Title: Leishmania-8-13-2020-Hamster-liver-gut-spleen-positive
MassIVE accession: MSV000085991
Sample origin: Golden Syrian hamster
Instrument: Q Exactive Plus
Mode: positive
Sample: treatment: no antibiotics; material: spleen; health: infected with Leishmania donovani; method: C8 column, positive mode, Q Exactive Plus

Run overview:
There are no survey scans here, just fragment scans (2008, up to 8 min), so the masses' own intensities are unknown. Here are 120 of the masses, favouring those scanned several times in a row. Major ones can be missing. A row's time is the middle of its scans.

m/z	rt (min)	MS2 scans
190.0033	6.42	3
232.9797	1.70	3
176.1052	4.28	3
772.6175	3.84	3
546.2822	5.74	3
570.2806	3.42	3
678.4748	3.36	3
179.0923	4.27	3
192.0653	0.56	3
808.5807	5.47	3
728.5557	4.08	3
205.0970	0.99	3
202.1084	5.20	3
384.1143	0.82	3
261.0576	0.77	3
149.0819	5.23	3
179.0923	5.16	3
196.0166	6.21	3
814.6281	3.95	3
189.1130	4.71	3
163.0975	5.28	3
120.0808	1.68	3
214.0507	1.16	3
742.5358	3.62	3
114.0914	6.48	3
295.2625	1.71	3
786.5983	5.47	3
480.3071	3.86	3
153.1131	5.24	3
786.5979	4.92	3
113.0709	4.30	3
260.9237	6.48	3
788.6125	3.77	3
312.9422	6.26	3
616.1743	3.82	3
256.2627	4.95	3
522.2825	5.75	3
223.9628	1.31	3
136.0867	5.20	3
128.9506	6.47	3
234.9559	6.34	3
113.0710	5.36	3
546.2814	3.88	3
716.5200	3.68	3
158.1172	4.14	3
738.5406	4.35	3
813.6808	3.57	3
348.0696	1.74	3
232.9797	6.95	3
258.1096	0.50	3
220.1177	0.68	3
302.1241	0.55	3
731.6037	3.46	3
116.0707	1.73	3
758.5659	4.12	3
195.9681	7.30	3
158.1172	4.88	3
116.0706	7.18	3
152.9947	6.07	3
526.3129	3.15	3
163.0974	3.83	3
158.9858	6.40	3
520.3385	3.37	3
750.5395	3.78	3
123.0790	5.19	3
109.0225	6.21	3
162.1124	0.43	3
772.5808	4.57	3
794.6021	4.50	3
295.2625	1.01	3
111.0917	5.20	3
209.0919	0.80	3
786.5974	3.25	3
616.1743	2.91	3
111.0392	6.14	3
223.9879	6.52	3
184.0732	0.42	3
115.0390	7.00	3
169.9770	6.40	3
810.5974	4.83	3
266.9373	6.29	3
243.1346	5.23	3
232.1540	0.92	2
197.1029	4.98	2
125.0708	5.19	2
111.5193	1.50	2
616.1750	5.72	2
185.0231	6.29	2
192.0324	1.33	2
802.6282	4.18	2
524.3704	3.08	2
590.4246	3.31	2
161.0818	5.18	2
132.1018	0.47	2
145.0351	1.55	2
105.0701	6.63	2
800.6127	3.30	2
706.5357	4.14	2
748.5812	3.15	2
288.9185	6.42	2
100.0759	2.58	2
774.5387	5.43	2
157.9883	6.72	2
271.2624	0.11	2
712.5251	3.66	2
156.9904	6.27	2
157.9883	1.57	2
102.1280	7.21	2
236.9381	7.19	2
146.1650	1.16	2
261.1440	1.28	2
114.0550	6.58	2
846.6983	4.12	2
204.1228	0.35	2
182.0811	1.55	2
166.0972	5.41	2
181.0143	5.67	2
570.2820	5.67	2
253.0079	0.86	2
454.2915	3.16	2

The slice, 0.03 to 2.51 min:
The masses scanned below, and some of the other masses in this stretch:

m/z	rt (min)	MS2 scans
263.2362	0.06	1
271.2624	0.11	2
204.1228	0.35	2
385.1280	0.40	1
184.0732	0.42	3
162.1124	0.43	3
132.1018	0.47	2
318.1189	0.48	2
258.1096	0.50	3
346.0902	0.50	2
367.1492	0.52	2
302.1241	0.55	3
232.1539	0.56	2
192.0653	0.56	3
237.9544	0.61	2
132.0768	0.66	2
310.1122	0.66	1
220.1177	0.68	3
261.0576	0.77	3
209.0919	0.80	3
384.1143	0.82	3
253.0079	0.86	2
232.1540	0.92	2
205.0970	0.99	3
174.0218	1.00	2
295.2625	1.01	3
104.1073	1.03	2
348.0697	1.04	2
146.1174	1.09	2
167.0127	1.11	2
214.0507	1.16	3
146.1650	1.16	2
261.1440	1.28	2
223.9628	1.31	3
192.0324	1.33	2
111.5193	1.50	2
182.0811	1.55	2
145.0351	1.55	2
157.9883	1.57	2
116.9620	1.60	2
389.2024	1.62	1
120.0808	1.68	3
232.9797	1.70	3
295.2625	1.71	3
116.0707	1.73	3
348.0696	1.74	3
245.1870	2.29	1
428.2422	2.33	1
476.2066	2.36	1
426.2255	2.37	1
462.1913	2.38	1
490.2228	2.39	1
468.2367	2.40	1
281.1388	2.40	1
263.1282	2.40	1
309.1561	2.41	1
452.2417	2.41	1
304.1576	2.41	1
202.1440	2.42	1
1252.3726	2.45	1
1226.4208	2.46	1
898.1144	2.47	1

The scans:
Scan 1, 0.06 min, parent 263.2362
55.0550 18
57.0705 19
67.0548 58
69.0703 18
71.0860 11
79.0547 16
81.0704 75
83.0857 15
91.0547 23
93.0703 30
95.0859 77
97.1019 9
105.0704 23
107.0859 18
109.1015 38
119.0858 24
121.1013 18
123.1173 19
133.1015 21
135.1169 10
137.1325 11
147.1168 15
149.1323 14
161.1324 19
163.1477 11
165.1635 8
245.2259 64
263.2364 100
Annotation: The ion is C18H31O+.
Annotated peaks: m/z 55.0550 C4H7+ | m/z 57.0705 C4H9+ | m/z 67.0548 C5H7+ | m/z 69.0703 C5H9+ | m/z 71.0860 C5H11+ | m/z 79.0547 C6H7+ | m/z 81.0704 C6H9+ | m/z 83.0857 C6H11+ | m/z 91.0547 C7H7+ | m/z 93.0703 C7H9+ | m/z 95.0859 C7H11+ | m/z 97.1019 C7H13+ | m/z 105.0704 C8H9+ | m/z 107.0859 C8H11+ | m/z 109.1015 C8H13+ | m/z 119.0858 C9H11+ | m/z 121.1013 C9H13+ | m/z 123.1173 C9H15+ | m/z 133.1015 C10H13+ | m/z 135.1169 C10H15+ | m/z 137.1325 C10H17+ | m/z 147.1168 C11H15+ | m/z 149.1323 C11H17+ | m/z 161.1324 C12H17+ | m/z 163.1477 C12H19+ | m/z 165.1635 C12H21+ loss of C6H10O | m/z 245.2259 C18H29+ loss of H2O | m/z 263.2364 C18H31O+ precursor

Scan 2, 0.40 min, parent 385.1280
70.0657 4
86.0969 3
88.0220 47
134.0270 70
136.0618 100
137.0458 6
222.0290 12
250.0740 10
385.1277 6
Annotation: C14H20N6O5S, seen as [M+H]+; assigned to S-adenosylhomocysteine, Nc1ncnc2c1ncn2C1OC(CSCCC(N)C(=O)O)C(O)C1O.
Chance of each structure for C14H20N6O5S [M+H]+: S-adenosylhomocysteine, Nc1ncnc2c1ncn2C1OC(CSCCC(N)C(=O)O)C(O)C1O, p=90% | other, p=10%
Annotated peaks: m/z 88.0220 C3H6NS+ | m/z 134.0270 C4H8NO2S+ (*SCCC(N)C(=O)O) | m/z 136.0618 C5H6N5+ protonated adenine | m/z 137.0458 C5H5N4O+ | m/z 385.1277 C14H21N6O5S+ precursor

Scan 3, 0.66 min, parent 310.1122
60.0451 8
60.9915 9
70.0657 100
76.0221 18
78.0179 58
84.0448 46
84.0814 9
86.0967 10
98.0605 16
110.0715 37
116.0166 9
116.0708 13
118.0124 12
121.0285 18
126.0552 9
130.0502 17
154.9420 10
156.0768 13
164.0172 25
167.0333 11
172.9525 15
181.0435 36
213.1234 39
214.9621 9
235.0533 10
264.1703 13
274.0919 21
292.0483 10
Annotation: C11H20NO9+; most likely C11H19NO9 as [M+H]+. No structure assigned.
Annotated peaks: m/z 60.0451 C2H6NO+ | m/z 60.9915 CHO3+ | m/z 70.0657 C4H8N+ | m/z 78.0179 CH4NO3+ | m/z 84.0448 C4H6NO+ | m/z 84.0814 C5H10N+ | m/z 86.0967 C5H12N+ | m/z 98.0605 C5H8NO+ | m/z 116.0708 C5H10NO2+ | m/z 121.0285 C7H5O2+ | m/z 126.0552 C6H8NO2+ | m/z 130.0502 C5H8NO3+ | m/z 167.0333 C8H7O4+ | m/z 274.0919 C11H16NO7+ loss of 2 H2O

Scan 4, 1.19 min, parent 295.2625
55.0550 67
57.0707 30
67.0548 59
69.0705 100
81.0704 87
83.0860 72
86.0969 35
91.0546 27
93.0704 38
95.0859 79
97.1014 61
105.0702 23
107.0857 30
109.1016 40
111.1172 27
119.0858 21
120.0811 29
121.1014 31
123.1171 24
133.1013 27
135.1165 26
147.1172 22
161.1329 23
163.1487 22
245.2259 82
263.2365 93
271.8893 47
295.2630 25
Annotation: C19H36O3, seen as [M+H-H2O]+: FA 18:1;O methyl ester. Only the carbons, unsaturation and extra oxygens of the chain are known.
Annotated peaks: m/z 55.0550 C4H7+ | m/z 57.0707 C4H9+ | m/z 67.0548 C5H7+ | m/z 69.0705 C5H9+ | m/z 81.0704 C6H9+ | m/z 83.0860 C6H11+ | m/z 91.0546 C7H7+ | m/z 93.0704 C7H9+ | m/z 95.0859 C7H11+ | m/z 97.1014 C7H13+ | m/z 105.0702 C8H9+ | m/z 107.0857 C8H11+ | m/z 109.1016 C8H13+ | m/z 111.1172 C8H15+ | m/z 119.0858 C9H11+ | m/z 121.1014 C9H13+ | m/z 123.1171 C9H15+ | m/z 133.1013 C10H13+ | m/z 135.1165 C10H15+ | m/z 147.1172 C11H15+ | m/z 161.1329 C12H17+ | m/z 163.1487 C12H19+ | m/z 245.2259 C18H29+ | m/z 263.2365 C18H31O+ loss of CH4O | m/z 295.2630 C19H35O2+ precursor

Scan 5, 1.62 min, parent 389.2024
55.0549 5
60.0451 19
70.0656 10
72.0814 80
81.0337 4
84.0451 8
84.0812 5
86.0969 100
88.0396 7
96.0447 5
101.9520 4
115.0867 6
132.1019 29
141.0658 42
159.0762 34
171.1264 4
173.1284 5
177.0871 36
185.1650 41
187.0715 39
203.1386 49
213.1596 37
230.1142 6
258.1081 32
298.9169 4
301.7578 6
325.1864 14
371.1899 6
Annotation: C16H29N4O7+; most likely C16H28N4O7 as [M+H]+. No structure assigned.
Annotated peaks: m/z 55.0549 C4H7+ | m/z 60.0451 C2H6NO+ | m/z 70.0656 C4H8N+ | m/z 72.0814 C4H10N+ | m/z 84.0451 C4H6NO+ | m/z 84.0812 C5H10N+ | m/z 86.0969 C5H12N+ | m/z 88.0396 C3H6NO2+ | m/z 96.0447 C5H6NO+ | m/z 115.0867 C5H11N2O+ | m/z 132.1019 C6H14NO2+ | m/z 141.0658 C6H9N2O2+ | m/z 159.0762 C6H11N2O3+ | m/z 173.1284 C8H17N2O2+ | m/z 177.0871 C6H13N2O4+ | m/z 185.1650 C10H21N2O+ | m/z 187.0715 C7H11N2O4+ | m/z 203.1386 C9H19N2O3+ | m/z 213.1596 C11H21N2O2+ | m/z 230.1142 C9H16N3O4+ | m/z 258.1081 C10H16N3O5+ | m/z 325.1864 C15H25N4O4+ loss of CH2O2 + H2O

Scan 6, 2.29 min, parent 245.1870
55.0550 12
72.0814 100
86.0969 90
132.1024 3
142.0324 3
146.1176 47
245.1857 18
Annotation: C12H25N2O3+; most likely C12H24N2O3 as [M+H]+. No structure assigned.
Annotated peaks: m/z 55.0550 C4H7+ | m/z 72.0814 C4H10N+ | m/z 86.0969 C5H12N+ | m/z 146.1176 C7H16NO2+ loss of C5H9NO | m/z 245.1857 C12H25N2O3+ precursor

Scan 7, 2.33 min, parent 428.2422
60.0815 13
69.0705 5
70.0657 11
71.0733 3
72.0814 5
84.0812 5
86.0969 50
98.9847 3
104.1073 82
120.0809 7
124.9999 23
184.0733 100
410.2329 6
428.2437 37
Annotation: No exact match. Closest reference: LPC 10:0 ([M+H]+ 412.2459), shifted by +15.9949 (+O). Formula C18H38NO8P, [M+H]+. Probably an extra oxygen (hydroxylated or oxidized form); the site is not known. The scaffold is a hypothesis.
Annotated peaks: m/z 60.0815 C3H10N+ | m/z 70.0657 C4H8N+ | m/z 72.0814 C4H10N+ | m/z 84.0812 C5H10N+ | m/z 86.0969 C5H12N+ | m/z 104.1073 C5H14NO+ | m/z 124.9999 C2H6O4P+ | m/z 184.0733 C5H15NO4P+ | m/z 410.2329 C18H37NO7P+ loss of H2O | m/z 428.2437 C18H39NO8P+ precursor

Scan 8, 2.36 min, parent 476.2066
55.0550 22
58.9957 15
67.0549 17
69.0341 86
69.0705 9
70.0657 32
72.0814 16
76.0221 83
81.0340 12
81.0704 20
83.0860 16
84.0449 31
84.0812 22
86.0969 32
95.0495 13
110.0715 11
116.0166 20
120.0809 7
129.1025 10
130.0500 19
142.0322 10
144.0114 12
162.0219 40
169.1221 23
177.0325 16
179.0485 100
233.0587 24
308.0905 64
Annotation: Ion formula probably C20H34N3O8S+.
Chance of each structure for C20H33N3O8S [M+H]+: CCCCCC1OC1C(CC=O)SCC(NC(=O)CCC(N)C(=O)O)C(=O)NCC(=O)O (in silico), p=7% | CCCCCC(O)C(C=CC=O)SCC(NC(=O)CCC(N)C(=O)O)C(=O)NCC(=O)O (in silico), p=4% | other, p=89%
Annotated peaks: m/z 55.0550 C4H7+ | m/z 58.9957 C2H3S+ | m/z 67.0549 C5H7+ | m/z 69.0341 C4H5O+ | m/z 69.0705 C5H9+ | m/z 70.0657 C4H8N+ | m/z 72.0814 C4H10N+ | m/z 76.0221 C2H6NS+ | m/z 81.0340 C5H5O+ | m/z 81.0704 C6H9+ | m/z 83.0860 C6H11+ | m/z 84.0449 C4H6NO+ | m/z 84.0812 C5H10N+ | m/z 86.0969 C5H12N+ | m/z 95.0495 C6H7O+ | m/z 110.0715 C5H8N3+ | m/z 116.0166 C4H6NOS+ | m/z 120.0809 C8H10N+ | m/z 129.1025 C6H13N2O+ | m/z 130.0500 C5H8NO3+ | m/z 142.0322 C6H8NOS+ | m/z 144.0114 C5H6NO2S+ | m/z 162.0219 C5H8NO3S+ | m/z 169.1221 C10H17O2+ | m/z 179.0485 C5H11N2O3S+ | m/z 308.0905 C10H18N3O6S+

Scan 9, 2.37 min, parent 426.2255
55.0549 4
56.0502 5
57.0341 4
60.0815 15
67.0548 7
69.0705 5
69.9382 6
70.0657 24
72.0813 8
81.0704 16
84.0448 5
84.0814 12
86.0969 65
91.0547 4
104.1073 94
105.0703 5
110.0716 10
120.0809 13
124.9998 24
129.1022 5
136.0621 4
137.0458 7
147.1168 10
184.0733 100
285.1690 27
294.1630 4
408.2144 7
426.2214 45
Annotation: A weak lead: LPC 10:1;O, C18H36NO8P, [M+H]+.
Annotated peaks: m/z 55.0549 C4H7+ | m/z 56.0502 C3H6N+ | m/z 60.0815 C3H10N+ | m/z 67.0548 C5H7+ | m/z 69.0705 C5H9+ | m/z 70.0657 C4H8N+ | m/z 72.0813 C4H10N+ | m/z 81.0704 C6H9+ | m/z 84.0448 C4H6NO+ | m/z 84.0814 C5H10N+ | m/z 86.0969 C5H12N+ | m/z 104.1073 C5H14NO+ | m/z 105.0703 C8H9+ | m/z 120.0809 C8H10N+ | m/z 124.9998 C2H6O4P+ | m/z 147.1168 C11H15+ | m/z 184.0733 C5H15NO4P+ | m/z 285.1690 C15H25O5+ | m/z 408.2144 C18H35NO7P+ loss of H2O | m/z 426.2214 C18H37NO8P+ precursor

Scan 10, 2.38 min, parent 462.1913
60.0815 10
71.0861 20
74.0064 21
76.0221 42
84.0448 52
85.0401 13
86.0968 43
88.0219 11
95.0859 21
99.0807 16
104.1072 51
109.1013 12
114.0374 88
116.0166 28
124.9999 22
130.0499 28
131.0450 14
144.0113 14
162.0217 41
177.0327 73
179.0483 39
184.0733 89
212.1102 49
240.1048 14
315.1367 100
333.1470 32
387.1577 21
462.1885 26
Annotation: By mass alone: 130.0499 C5H8NO3+, 109.1013 C8H13+, 104.1072 C5H14NO+, 95.0859 C7H11+, 86.0968 C5H12N+, 85.0401 C3H5N2O+, 84.0448 C4H6NO+, 71.0861 C5H11+, 60.0815 C3H10N+. Formula candidates: C19H32N3O8S+ 0.12. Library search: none.

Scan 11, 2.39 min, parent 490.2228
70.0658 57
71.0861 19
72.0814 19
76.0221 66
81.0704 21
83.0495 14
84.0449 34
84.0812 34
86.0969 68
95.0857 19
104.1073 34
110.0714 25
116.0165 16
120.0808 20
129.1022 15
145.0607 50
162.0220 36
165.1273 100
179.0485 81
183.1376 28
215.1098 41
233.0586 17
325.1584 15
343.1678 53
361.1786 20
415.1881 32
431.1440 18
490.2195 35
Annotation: C21H36N3O8S+; most likely C21H35N3O8S as [M+H]+. No structure assigned.
Annotated peaks: m/z 70.0658 C4H8N+ | m/z 71.0861 C5H11+ | m/z 72.0814 C4H10N+ | m/z 76.0221 C2H6NS+ | m/z 81.0704 C6H9+ | m/z 83.0495 C5H7O+ | m/z 84.0449 C4H6NO+ | m/z 84.0812 C5H10N+ | m/z 86.0969 C5H12N+ | m/z 95.0857 C7H11+ | m/z 104.1073 C5H14NO+ | m/z 110.0714 C5H8N3+ | m/z 116.0165 C4H6NOS+ | m/z 120.0808 C8H10N+ | m/z 129.1022 C6H13N2O+ | m/z 145.0607 C5H9N2O3+ | m/z 162.0220 C5H8NO3S+ | m/z 165.1273 C11H17O+ | m/z 179.0485 C5H11N2O3S+ | m/z 183.1376 C11H19O2+ | m/z 215.1098 C11H19O2S+ | m/z 325.1584 C16H25N2O3S+ | m/z 361.1786 C16H29N2O5S+ | m/z 490.2195 C21H36N3O8S+ precursor

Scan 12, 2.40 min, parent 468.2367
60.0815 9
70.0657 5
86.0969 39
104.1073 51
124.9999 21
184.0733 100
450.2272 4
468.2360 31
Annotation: A weak lead: LPC 12:2;O2, C20H38NO9P, [M+H]+.
Annotated peaks: m/z 60.0815 C3H10N+ | m/z 70.0657 C4H8N+ | m/z 86.0969 C5H12N+ | m/z 104.1073 C5H14NO+ | m/z 124.9999 C2H6O4P+ | m/z 184.0733 C5H15NO4P+ | m/z 450.2272 C20H37NO8P+ loss of H2O | m/z 468.2360 C20H39NO9P+ precursor

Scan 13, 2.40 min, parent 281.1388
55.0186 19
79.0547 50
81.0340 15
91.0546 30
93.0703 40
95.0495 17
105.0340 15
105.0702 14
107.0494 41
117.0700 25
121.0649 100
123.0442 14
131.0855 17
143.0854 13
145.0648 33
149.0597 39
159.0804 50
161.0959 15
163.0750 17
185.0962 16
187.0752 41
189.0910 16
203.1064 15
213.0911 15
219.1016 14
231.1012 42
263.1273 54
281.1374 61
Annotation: Level 4: C15H20O5 | [M+H]+.
Annotated peaks: m/z 55.0186 C3H3O+ | m/z 79.0547 C6H7+ | m/z 81.0340 C5H5O+ | m/z 91.0546 C7H7+ | m/z 93.0703 C7H9+ | m/z 95.0495 C6H7O+ | m/z 105.0340 C7H5O+ | m/z 105.0702 C8H9+ | m/z 107.0494 C7H7O+ | m/z 117.0700 C9H9+ | m/z 121.0649 C8H9O+ | m/z 123.0442 C7H7O2+ | m/z 131.0855 C10H11+ | m/z 143.0854 C11H11+ | m/z 145.0648 C10H9O+ | m/z 149.0597 C9H9O2+ | m/z 159.0804 C11H11O+ | m/z 161.0959 C11H13O+ | m/z 163.0750 C10H11O2+ | m/z 185.0962 C13H13O+ | m/z 187.0752 C12H11O2+ | m/z 189.0910 C12H13O2+ loss of C3H8O3 | m/z 203.1064 C13H15O2+ loss of C2H6O3 | m/z 213.0911 C14H13O2+ | m/z 219.1016 C13H15O3+ loss of C2H6O2 | m/z 231.1012 C14H15O3+ | m/z 263.1273 C15H19O4+ loss of H2O | m/z 281.1374 C15H21O5+ precursor

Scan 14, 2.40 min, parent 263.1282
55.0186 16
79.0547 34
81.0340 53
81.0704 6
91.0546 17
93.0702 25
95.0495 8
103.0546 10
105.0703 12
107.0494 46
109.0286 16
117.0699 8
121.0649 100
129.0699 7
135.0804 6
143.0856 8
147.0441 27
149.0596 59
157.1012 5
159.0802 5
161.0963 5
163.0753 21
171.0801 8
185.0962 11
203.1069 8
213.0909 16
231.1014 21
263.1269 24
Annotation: Comes out with scan 13, and the two masses fit one molecule, C15H20O5, as [M+H]+ there and [M+H-H2O]+ here. That would make the ion C15H19O4+.
Annotated peaks: m/z 55.0186 C3H3O+ | m/z 79.0547 C6H7+ | m/z 81.0340 C5H5O+ | m/z 81.0704 C6H9+ | m/z 91.0546 C7H7+ | m/z 93.0702 C7H9+ | m/z 95.0495 C6H7O+ | m/z 103.0546 C8H7+ | m/z 105.0703 C8H9+ | m/z 107.0494 C7H7O+ | m/z 109.0286 C6H5O2+ | m/z 117.0699 C9H9+ | m/z 121.0649 C8H9O+ | m/z 129.0699 C10H9+ | m/z 135.0804 C9H11O+ | m/z 143.0856 C11H11+ | m/z 147.0441 C9H7O2+ | m/z 149.0596 C9H9O2+ | m/z 157.1012 C12H13+ | m/z 159.0802 C11H11O+ | m/z 161.0963 C11H13O+ | m/z 163.0753 C10H11O2+ | m/z 171.0801 C12H11O+ loss of C3H8O3 | m/z 185.0962 C13H13O+ loss of C2H6O3 | m/z 203.1069 C13H15O2+ loss of C2H4O2 | m/z 213.0909 C14H13O2+ | m/z 231.1014 C14H15O3+ loss of CH4O | m/z 263.1269 C15H19O4+ precursor

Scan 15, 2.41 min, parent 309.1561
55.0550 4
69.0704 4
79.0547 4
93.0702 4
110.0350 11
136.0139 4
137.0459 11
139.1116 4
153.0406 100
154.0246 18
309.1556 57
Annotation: By mass alone: 110.0350 C4H4N3O+. Formula candidates: C14H21N4O4+ 0.46. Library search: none.

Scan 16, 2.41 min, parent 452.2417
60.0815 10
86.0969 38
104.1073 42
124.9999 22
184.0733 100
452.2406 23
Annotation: Ion formula probably C20H39NO8P+. Class: Glycerophospholipids.
Annotated peaks: m/z 60.0815 C3H10N+ | m/z 86.0969 C5H12N+ | m/z 104.1073 C5H14NO+ | m/z 124.9999 C2H6O4P+ | m/z 184.0733 C5H15NO4P+ | m/z 452.2406 C20H39NO8P+ precursor

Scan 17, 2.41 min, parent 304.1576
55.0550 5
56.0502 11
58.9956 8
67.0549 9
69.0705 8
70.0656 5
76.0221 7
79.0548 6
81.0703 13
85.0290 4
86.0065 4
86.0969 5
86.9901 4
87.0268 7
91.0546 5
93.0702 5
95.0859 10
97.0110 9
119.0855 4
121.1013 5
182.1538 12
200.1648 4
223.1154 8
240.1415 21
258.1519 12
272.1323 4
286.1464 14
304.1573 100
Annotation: Ion formula probably C14H26NO4S+. A better scan would help confirm this.
Annotated peaks: m/z 55.0550 C4H7+ | m/z 56.0502 C3H6N+ | m/z 58.9956 C2H3S+ | m/z 67.0549 C5H7+ | m/z 69.0705 C5H9+ | m/z 70.0656 C4H8N+ | m/z 76.0221 C2H6NS+ | m/z 79.0548 C6H7+ | m/z 81.0703 C6H9+ | m/z 85.0290 C4H5O2+ | m/z 86.0065 C3H4NS+ | m/z 86.0969 C5H12N+ | m/z 86.9901 C3H3OS+ | m/z 87.0268 C4H7S+ | m/z 91.0546 C7H7+ | m/z 93.0702 C7H9+ | m/z 95.0859 C7H11+ | m/z 97.0110 C5H5S+ | m/z 119.0855 C9H11+ | m/z 121.1013 C9H13+ | m/z 182.1538 C11H20NO+ | m/z 200.1648 C11H22NO2+ | m/z 223.1154 C13H19OS+ | m/z 240.1415 C13H22NOS+ loss of CH2O2 + H2O | m/z 258.1519 C13H24NO2S+ loss of CH2O2 | m/z 272.1323 C13H22NO3S+ loss of CH4O | m/z 286.1464 C14H24NO3S+ loss of H2O | m/z 304.1573 C14H26NO4S+ precursor

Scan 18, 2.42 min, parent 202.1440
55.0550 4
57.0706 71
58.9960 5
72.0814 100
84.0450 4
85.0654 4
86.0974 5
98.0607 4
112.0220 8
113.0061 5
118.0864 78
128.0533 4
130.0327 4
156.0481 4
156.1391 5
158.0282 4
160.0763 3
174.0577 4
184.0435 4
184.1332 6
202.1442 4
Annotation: C10H20NO3+; most likely C10H19NO3 as [M+H]+. No structure assigned.
Chance of each structure for C10H19NO3 [M+H]+: 3-methyl-2-(2-methylbutanoylamino)butanoic acid, CCC(C)C(=O)NC(C(=O)O)C(C)C (in silico), p=7% | CC(C)CC(=O)NC(C(=O)O)C(C)C, p=4% | other, p=89%
Annotated peaks: m/z 57.0706 C4H9+ | m/z 72.0814 C4H10N+ | m/z 84.0450 C4H6NO+ | m/z 86.0974 C5H12N+ | m/z 118.0864 C5H12NO2+ loss of C5H8O | m/z 156.1391 C9H18NO+ loss of CH2O2 | m/z 184.1332 C10H18NO2+ loss of H2O | m/z 202.1442 C10H20NO3+ precursor

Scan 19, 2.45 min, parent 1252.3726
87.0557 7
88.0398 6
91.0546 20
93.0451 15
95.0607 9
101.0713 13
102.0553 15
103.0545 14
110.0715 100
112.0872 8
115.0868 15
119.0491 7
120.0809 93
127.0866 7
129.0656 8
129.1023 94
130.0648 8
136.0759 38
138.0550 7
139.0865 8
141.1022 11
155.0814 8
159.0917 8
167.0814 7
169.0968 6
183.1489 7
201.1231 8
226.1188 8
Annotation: By mass alone: 159.0917 C10H11N2+, 130.0648 C9H8N+, 129.0656 C5H9N2O2+, 120.0809 C8H10N+, 115.0868 C5H11N2O+, 110.0715 C5H8N3+, 103.0545 C8H7+, 102.0553 C4H8NO2+, 101.0713 C4H9N2O+, 95.0607 C5H7N2+, 93.0451 C5H5N2+, 91.0546 C7H7+, 88.0398 C3H6NO2+, 87.0557 C3H7N2O+. No formula scored well. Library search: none.

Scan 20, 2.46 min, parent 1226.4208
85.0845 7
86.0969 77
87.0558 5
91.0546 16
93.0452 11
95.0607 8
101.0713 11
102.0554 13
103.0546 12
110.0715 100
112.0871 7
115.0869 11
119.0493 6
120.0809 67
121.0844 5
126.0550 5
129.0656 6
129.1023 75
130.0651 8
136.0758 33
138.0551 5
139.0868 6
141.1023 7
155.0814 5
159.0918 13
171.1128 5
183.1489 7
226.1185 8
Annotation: By mass alone: 159.0918 C10H11N2+, 130.0651 C9H8N+, 129.0656 C5H9N2O2+, 120.0809 C8H10N+, 115.0869 C5H11N2O+, 112.0871 C5H10N3+, 103.0546 C8H7+, 102.0554 C4H8NO2+, 101.0713 C4H9N2O+, 95.0607 C5H7N2+, 93.0452 C5H5N2+, 91.0546 C7H7+, 87.0558 C3H7N2O+, 86.0969 C5H12N+. No formula scored well. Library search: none.

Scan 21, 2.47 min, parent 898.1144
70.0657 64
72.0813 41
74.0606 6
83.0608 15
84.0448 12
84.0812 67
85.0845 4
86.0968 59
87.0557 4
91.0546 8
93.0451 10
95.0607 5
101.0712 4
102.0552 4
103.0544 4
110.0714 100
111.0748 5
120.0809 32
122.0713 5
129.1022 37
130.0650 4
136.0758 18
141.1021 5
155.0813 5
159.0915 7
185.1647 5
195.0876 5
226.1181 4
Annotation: By mass alone: 159.0915 C10H11N2+, 120.0809 C8H10N+, 110.0714 C5H8N3+, 93.0451 C5H5N2+, 91.0546 C7H7+, 86.0968 C5H12N+, 84.0812 C5H10N+, 84.0448 C4H6NO+, 83.0608 C4H7N2+, 74.0606 C3H8NO+, 72.0813 C4H10N+, 70.0657 C4H8N+. No formula scored well. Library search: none.

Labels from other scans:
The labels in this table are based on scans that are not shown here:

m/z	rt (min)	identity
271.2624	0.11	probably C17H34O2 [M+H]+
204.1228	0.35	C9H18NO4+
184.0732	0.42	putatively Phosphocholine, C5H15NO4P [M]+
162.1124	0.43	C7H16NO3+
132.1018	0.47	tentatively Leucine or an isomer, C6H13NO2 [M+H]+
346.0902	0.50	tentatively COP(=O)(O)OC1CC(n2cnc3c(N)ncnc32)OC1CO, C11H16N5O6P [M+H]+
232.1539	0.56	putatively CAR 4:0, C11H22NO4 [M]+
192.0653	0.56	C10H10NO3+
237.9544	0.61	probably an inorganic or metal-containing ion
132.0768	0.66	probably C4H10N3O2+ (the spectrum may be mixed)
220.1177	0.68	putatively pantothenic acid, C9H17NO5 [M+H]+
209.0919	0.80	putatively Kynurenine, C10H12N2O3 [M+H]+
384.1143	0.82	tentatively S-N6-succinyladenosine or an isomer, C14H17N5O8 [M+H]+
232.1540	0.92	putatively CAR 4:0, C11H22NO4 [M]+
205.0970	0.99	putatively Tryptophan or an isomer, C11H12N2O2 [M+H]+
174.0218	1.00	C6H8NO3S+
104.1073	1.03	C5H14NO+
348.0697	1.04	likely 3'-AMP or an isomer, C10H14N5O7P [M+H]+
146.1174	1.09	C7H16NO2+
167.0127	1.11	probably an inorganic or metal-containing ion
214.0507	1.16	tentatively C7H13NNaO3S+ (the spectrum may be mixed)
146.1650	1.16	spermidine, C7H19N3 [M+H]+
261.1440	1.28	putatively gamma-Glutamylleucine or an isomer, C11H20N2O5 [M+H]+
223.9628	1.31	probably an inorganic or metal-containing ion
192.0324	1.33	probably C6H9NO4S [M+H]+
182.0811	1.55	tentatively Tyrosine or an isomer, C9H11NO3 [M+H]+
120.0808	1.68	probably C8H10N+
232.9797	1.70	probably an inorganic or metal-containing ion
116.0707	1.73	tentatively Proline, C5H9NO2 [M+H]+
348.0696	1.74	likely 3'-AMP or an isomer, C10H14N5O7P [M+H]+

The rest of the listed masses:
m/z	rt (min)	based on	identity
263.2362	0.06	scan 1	C18H31O+
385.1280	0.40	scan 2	S-adenosylhomocysteine, C14H20N6O5S [M+H]+
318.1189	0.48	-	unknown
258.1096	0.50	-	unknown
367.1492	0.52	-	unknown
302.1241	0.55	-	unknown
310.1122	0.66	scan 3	probably C11H19NO9 [M+H]+
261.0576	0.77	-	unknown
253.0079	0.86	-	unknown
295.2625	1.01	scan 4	putatively FA 18:1;O methyl ester, C19H36O3 [M+H-H2O]+
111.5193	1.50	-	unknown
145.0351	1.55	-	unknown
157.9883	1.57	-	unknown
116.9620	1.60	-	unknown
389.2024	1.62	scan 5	probably C16H28N4O7 [M+H]+
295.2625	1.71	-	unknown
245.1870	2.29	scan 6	probably C12H24N2O3 [M+H]+
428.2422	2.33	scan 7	probably C18H38NO8P [M+H]+
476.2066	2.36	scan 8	tentatively C20H34N3O8S+
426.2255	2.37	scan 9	tentatively LPC 10:1;O, C18H36NO8P [M+H]+
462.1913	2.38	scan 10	unknown
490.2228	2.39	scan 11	probably C21H35N3O8S [M+H]+
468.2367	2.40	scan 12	tentatively LPC 12:2;O2, C20H38NO9P [M+H]+
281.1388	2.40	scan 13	probably C15H20O5 [M+H]+
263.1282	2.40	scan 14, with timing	probably [M+H-H2O]+ of the molecule that gives 281.1388 (C15H20O5)
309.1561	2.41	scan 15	unknown
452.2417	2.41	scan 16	tentatively C20H39NO8P+
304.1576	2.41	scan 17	tentatively C14H26NO4S+
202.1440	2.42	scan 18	probably C10H19NO3 [M+H]+
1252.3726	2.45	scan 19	unknown
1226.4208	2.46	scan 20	unknown
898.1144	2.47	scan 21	unknown

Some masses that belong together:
- At 2.40 min, 2 masses probably come from one molecule, C15H20O5: 281.1388 [M+H]+ and 263.1282 [M+H-H2O]+.